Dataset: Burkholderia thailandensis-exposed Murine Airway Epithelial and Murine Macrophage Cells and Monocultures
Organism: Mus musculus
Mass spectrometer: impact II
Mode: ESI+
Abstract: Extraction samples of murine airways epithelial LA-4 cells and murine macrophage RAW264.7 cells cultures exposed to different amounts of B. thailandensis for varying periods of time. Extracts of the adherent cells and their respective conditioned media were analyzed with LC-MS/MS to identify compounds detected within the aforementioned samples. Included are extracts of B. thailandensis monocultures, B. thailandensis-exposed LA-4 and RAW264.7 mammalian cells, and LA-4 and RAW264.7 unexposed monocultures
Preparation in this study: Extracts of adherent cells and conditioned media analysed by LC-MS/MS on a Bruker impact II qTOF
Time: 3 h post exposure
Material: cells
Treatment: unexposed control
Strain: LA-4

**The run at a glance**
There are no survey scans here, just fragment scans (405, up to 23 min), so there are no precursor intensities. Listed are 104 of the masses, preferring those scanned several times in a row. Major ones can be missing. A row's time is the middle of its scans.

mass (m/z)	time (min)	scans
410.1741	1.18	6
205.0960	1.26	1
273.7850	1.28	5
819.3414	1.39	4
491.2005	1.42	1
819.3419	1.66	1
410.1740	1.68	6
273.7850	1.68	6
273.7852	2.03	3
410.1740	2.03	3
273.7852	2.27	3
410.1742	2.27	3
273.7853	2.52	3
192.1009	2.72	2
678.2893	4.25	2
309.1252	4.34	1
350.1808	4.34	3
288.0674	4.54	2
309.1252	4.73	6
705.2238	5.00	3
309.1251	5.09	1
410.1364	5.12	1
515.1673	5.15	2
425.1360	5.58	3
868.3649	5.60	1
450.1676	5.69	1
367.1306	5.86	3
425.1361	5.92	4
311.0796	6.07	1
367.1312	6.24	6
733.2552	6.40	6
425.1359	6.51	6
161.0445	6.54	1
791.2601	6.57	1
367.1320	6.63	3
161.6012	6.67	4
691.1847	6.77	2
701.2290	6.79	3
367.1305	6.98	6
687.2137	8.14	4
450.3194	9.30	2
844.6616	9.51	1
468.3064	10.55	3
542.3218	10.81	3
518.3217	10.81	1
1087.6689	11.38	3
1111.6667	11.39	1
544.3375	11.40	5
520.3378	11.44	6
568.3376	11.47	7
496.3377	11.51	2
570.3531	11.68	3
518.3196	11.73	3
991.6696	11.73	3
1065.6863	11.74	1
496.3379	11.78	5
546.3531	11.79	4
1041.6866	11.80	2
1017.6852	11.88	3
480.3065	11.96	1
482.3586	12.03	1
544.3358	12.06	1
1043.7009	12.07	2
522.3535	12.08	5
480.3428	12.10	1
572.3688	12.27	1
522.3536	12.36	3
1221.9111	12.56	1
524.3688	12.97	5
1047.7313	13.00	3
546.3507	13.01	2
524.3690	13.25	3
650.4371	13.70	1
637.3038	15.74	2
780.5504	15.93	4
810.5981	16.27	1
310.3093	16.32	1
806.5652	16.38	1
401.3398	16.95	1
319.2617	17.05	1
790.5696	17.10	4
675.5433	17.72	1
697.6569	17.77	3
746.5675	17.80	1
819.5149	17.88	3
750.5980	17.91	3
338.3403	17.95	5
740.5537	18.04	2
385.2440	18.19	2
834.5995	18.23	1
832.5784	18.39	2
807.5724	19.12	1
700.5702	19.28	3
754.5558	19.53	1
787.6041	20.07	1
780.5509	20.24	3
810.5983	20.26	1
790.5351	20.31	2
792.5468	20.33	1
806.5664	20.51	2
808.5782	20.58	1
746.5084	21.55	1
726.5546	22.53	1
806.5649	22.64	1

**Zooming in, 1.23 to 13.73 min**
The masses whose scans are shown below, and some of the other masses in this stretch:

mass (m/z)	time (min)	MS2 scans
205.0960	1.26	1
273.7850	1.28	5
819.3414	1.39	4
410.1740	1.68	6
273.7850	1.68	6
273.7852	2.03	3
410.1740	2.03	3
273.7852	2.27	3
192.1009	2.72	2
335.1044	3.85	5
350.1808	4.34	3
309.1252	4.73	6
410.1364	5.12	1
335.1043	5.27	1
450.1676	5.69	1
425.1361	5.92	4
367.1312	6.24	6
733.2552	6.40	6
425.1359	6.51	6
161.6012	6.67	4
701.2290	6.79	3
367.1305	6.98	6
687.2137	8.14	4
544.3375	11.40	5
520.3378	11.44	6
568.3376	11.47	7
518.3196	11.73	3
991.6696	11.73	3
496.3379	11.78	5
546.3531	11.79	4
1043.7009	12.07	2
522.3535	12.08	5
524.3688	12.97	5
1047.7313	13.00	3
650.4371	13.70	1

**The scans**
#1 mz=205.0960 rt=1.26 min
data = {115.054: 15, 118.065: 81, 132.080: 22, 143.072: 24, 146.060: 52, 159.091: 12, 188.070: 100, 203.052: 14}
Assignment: Putatively Tryptophan (C11H12N2O2, [M+H]+): OC(=O)C(N)Cc1c[nH]c2ccccc12.
Peak formulas, by exact mass: 115.054 C9H7+ loss of C2H6N2O2; 118.065 C8H8N+ from *c1c[nH]c2ccccc12; 132.080 C9H10N+ from *Cc1c[nH]c2ccccc12; 143.072 C10H9N+•; 146.060 C9H8NO+ loss of C2H5NO; 159.091 C10H11N2+ tryptophan immonium; 188.070 C11H10NO2+ loss of NH3

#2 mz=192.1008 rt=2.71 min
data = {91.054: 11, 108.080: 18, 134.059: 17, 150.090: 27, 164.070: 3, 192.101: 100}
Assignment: Composition C11H14NO2+; not identified further. (p = 1.00).
Peak formulas, by exact mass: 91.054 C7H7+; 108.080 C7H10N+ loss of C4H4O2; 134.059 C8H8NO+ loss of C3H6O; 150.090 C9H12NO+ loss of C2H2O; 164.070 C9H10NO2+ loss of C2H4; 192.101 C11H14NO2+ (precursor)

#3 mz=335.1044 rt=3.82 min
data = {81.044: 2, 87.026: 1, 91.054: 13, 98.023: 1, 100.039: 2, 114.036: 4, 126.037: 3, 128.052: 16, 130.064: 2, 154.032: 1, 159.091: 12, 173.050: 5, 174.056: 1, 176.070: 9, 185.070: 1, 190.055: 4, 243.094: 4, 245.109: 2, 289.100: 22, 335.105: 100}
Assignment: [M+H]+ of C16H18N2O4S. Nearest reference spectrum Penicillin G, CC1(C)SC2C(NC(=O)Cc3ccccc3)C(=O)N2C1C(=O)O; the fit is partial, so an isomer is as likely.
Peak formulas, by exact mass: 81.044 C4H5N2+; 91.054 C7H7+; 114.036 C5H8NS+; 128.052 C6H10NS+; 159.091 C10H11N2+; 176.070 C10H10NO2+; 289.100 C15H17N2O2S+ loss of CH2O2; 335.105 C16H19N2O4S+ (precursor)

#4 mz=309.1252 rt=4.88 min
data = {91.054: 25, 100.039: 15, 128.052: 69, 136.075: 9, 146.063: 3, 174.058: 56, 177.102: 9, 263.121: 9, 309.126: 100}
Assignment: Composition C15H21N2O3S+; not identified further. (p = 1.00). Likely class: Carboxylic acids and derivatives.
Peak formulas, by exact mass: 91.054 C7H7+; 100.039 C4H6NO2+; 128.052 C6H10NS+; 136.075 C8H10NO+; 146.063 C6H12NOS+; 174.058 C7H12NO2S+; 177.102 C10H13N2O+; 263.121 C14H19N2OS+ loss of CH2O2; 309.126 C15H21N2O3S+ (precursor)

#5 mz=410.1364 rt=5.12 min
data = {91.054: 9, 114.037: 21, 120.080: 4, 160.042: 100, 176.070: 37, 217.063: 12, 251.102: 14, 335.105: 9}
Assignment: C18H24N3O6S+; most likely C18H23N3O6S as [M+H]+. No structure assigned. (p = 0.94).
Ranked candidates for C18H23N3O6S [M+H]+: CC1(C)SC(C(NC(=O)Cc2ccccc2)C(=O)NCC(=O)O)NC1C(=O)O (in silico), p=0.22; not listed, p=0.78
Peak formulas, by exact mass: 91.054 C7H7+; 114.037 C5H8NS+; 120.080 C8H10N+; 160.042 C6H10NO2S+; 176.070 C10H10NO2+; 251.102 C12H15N2O4+; 335.105 C16H19N2O4S+ loss of C2H5NO2

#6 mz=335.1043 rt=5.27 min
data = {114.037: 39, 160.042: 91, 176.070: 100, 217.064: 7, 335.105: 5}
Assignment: [M+H]+ of C16H18N2O4S: Penicillin G, CC1(C)SC2C(NC(=O)Cc3ccccc3)C(=O)N2C1C(=O)O, or an isomer much like it. (p = 0.94).
Ranked candidates for C16H18N2O4S [M+H]+: Penicillin G, CC1(C)SC2C(NC(=O)Cc3ccccc3)C(=O)N2C1C(=O)O, p=0.46; not listed, p=0.54
Peak formulas, by exact mass: 114.037 C5H8NS+; 160.042 C6H10NO2S+; 176.070 C10H10NO2+; 217.064 C8H13N2O3S+; 335.105 C16H19N2O4S+ (precursor)

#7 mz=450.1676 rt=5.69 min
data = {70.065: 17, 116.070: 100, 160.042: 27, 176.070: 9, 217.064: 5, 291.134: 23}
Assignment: C21H28N3O6S+; most likely C21H27N3O6S as [M+H]+. No structure assigned. (p = 0.98).
Ranked candidates for C21H27N3O6S [M+H]+: CC1(C)SC(C(NC(=O)Cc2ccccc2)C(=O)N2CCCC2C(=O)O)NC1C(=O)O (in silico), p=0.23; not listed, p=0.77
Peak formulas, by exact mass: 70.065 C4H8N+; 116.070 C5H10NO2+; 160.042 C6H10NO2S+; 176.070 C10H10NO2+

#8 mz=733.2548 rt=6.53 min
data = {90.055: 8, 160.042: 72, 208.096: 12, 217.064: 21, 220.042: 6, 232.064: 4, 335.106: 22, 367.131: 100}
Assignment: Composition C34H45N4O10S2+; not identified further. (p = 0.97).
Peak formulas, by exact mass: 90.055 C3H8NO2+; 160.042 C6H10NO2S+; 208.096 C11H14NO3+; 220.042 C11H10NO2S+; 232.064 C9H14NO4S+

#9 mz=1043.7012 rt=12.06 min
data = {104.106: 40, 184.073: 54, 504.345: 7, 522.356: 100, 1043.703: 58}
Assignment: Ion formula probably C52H105N2O14P2+.

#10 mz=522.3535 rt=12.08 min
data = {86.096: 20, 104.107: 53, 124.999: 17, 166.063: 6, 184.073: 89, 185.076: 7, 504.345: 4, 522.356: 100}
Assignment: Fragments are those of a lysophosphatidylcholine. Mass fits LPC 18:1, C26H52NO7P, as [M+H]+.
Peak formulas, by exact mass: 86.096 C5H12N+; 104.107 C5H14NO+; 124.999 C2H6O4P+; 166.063 C5H13NO3P+; 522.356 C26H53NO7P+ (precursor)

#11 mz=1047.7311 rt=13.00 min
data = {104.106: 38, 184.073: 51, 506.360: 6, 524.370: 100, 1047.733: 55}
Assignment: Composition C52H109N2O14P2+; not identified further.

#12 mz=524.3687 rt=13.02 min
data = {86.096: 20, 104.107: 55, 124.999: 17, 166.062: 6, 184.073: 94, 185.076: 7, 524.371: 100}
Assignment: Level 3: LPC 18:0 | C26H54NO7P | [M+H]+. The spectrum gives chain length, not branching or attachment site.
Peak formulas, by exact mass: 86.096 C5H12N+; 104.107 C5H14NO+; 124.999 C2H6O4P+; 166.062 C5H13NO3P+; 524.371 C26H55NO7P+ (precursor)

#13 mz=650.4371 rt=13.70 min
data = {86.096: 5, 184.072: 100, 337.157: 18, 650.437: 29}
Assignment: Likely the lipid PC 25:1;O (C33H64NO9P, [M+H]+). (p = 0.82).
Peak formulas, by exact mass: 86.096 C5H12N+; 650.437 C33H65NO9P+ (precursor)

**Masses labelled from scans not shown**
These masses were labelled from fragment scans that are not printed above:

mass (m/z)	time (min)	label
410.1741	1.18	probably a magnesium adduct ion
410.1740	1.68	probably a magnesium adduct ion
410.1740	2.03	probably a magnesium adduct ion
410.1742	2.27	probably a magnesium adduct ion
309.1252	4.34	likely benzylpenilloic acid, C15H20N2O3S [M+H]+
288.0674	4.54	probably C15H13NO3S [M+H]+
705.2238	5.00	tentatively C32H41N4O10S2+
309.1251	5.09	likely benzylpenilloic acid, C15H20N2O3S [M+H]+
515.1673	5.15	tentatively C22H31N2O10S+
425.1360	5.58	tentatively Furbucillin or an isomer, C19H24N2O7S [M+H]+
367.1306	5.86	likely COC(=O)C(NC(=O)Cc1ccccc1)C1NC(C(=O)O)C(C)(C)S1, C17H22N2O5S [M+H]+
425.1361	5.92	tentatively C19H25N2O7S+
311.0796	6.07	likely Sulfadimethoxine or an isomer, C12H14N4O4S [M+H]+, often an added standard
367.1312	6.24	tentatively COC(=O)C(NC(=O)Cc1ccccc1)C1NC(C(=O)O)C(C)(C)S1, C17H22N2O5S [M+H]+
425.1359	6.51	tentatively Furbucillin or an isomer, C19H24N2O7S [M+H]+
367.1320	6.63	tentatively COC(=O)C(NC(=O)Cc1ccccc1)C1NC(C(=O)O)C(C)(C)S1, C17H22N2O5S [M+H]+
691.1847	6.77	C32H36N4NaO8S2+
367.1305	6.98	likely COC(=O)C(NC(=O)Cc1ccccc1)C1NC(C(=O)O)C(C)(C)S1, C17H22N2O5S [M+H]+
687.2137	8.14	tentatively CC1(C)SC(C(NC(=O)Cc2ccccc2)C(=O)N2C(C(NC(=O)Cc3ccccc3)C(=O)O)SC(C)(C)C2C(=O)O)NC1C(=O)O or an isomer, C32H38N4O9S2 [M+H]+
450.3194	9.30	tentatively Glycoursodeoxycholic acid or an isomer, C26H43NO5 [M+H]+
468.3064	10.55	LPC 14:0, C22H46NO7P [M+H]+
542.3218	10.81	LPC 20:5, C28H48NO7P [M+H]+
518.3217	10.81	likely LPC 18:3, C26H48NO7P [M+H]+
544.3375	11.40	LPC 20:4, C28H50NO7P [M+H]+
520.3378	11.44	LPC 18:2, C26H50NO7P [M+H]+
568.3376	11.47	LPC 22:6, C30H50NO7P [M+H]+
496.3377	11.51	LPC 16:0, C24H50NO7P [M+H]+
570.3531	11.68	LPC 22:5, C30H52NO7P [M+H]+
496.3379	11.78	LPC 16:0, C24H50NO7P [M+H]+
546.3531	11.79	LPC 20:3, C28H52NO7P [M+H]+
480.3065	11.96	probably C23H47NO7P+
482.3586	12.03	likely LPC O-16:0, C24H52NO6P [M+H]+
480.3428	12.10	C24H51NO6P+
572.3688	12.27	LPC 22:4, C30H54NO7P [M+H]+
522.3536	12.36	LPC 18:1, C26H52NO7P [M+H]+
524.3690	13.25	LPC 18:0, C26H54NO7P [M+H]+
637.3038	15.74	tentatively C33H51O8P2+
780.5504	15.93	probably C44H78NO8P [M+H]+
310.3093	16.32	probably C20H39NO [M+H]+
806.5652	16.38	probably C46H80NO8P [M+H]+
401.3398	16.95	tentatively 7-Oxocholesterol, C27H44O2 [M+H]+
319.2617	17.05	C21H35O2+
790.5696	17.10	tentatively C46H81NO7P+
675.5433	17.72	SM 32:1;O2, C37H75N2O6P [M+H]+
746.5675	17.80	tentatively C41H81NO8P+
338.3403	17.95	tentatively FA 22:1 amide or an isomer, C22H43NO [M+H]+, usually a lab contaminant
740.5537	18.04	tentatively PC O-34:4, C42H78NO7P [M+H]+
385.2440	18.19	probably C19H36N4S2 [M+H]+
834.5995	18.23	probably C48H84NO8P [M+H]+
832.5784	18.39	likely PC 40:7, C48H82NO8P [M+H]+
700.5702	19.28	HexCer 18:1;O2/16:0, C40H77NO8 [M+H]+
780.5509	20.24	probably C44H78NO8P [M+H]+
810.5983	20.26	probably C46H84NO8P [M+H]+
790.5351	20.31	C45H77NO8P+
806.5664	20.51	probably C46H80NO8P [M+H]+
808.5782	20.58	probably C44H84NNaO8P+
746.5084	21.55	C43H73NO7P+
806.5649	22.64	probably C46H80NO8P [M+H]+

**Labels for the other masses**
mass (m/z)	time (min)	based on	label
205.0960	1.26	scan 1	putatively Tryptophan, C11H12N2O2 [M+H]+
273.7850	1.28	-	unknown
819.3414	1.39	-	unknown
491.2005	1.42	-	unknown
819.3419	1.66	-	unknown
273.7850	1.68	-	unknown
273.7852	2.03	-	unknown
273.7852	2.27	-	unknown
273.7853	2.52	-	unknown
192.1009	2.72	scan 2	C11H14NO2+
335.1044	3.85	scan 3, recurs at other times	tentatively Penicillin G or an isomer, C16H18N2O4S [M+H]+ (perhaps background, or a peak's tail)
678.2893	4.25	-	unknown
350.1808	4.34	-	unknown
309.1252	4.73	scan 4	C15H21N2O3S+
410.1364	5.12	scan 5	probably C18H23N3O6S [M+H]+
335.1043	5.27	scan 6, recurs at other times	Penicillin G or an isomer, C16H18N2O4S [M+H]+ (perhaps background, or a peak's tail)
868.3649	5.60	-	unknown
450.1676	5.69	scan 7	probably C21H27N3O6S [M+H]+
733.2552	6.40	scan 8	C34H45N4O10S2+
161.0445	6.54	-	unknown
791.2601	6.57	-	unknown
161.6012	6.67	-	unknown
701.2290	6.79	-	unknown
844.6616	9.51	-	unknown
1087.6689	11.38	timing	probably [2M+H]+ of the molecule that gives 544.3375 (LPC 20:4)
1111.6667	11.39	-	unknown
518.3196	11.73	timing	probably [M+Na]+ of the molecule that gives 496.3379 (LPC 16:0)
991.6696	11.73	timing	probably [2M+H]+ of the molecule that gives 496.3379 (LPC 16:0)
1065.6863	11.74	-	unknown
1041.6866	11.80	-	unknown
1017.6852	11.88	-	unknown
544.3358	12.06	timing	probably [M+Na]+ of the molecule that gives 522.3535 (LPC 18:1)
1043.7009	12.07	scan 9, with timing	probably [2M+H]+ of the molecule that gives 522.3535 (LPC 18:1)
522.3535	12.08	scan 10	LPC 18:1, C26H52NO7P [M+H]+
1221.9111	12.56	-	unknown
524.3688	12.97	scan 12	LPC 18:0, C26H54NO7P [M+H]+
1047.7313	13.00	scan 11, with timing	probably [2M+H]+ of the molecule that gives 524.3688 (LPC 18:0)
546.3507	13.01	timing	probably [M+Na]+ of the molecule that gives 524.3688 (LPC 18:0)
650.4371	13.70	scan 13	likely PC 25:1;O, C33H64NO9P [M+H]+
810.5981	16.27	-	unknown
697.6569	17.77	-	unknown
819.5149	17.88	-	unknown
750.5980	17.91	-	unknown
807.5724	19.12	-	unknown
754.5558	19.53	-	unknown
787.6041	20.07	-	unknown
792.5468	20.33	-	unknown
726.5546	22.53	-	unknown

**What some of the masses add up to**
- At 11.40 min, 2 masses probably come from one molecule, LPC 20:4 (C28H50NO7P): 544.3375 [M+H]+ and 1087.6689 [2M+H]+.
- At 11.78 min, 3 masses probably come from one molecule, LPC 16:0 (C24H50NO7P): 496.3379 [M+H]+, 518.3196 [M+Na]+ and 991.6696 [2M+H]+.
- At 12.08 min, 3 masses probably come from one molecule, LPC 18:1 (C26H52NO7P): 522.3535 [M+H]+, 544.3358 [M+Na]+ and 1043.7009 [2M+H]+.
- At 12.97 min, 3 masses probably come from one molecule, LPC 18:0 (C26H54NO7P): 524.3688 [M+H]+, 546.3507 [M+Na]+ and 1047.7313 [2M+H]+.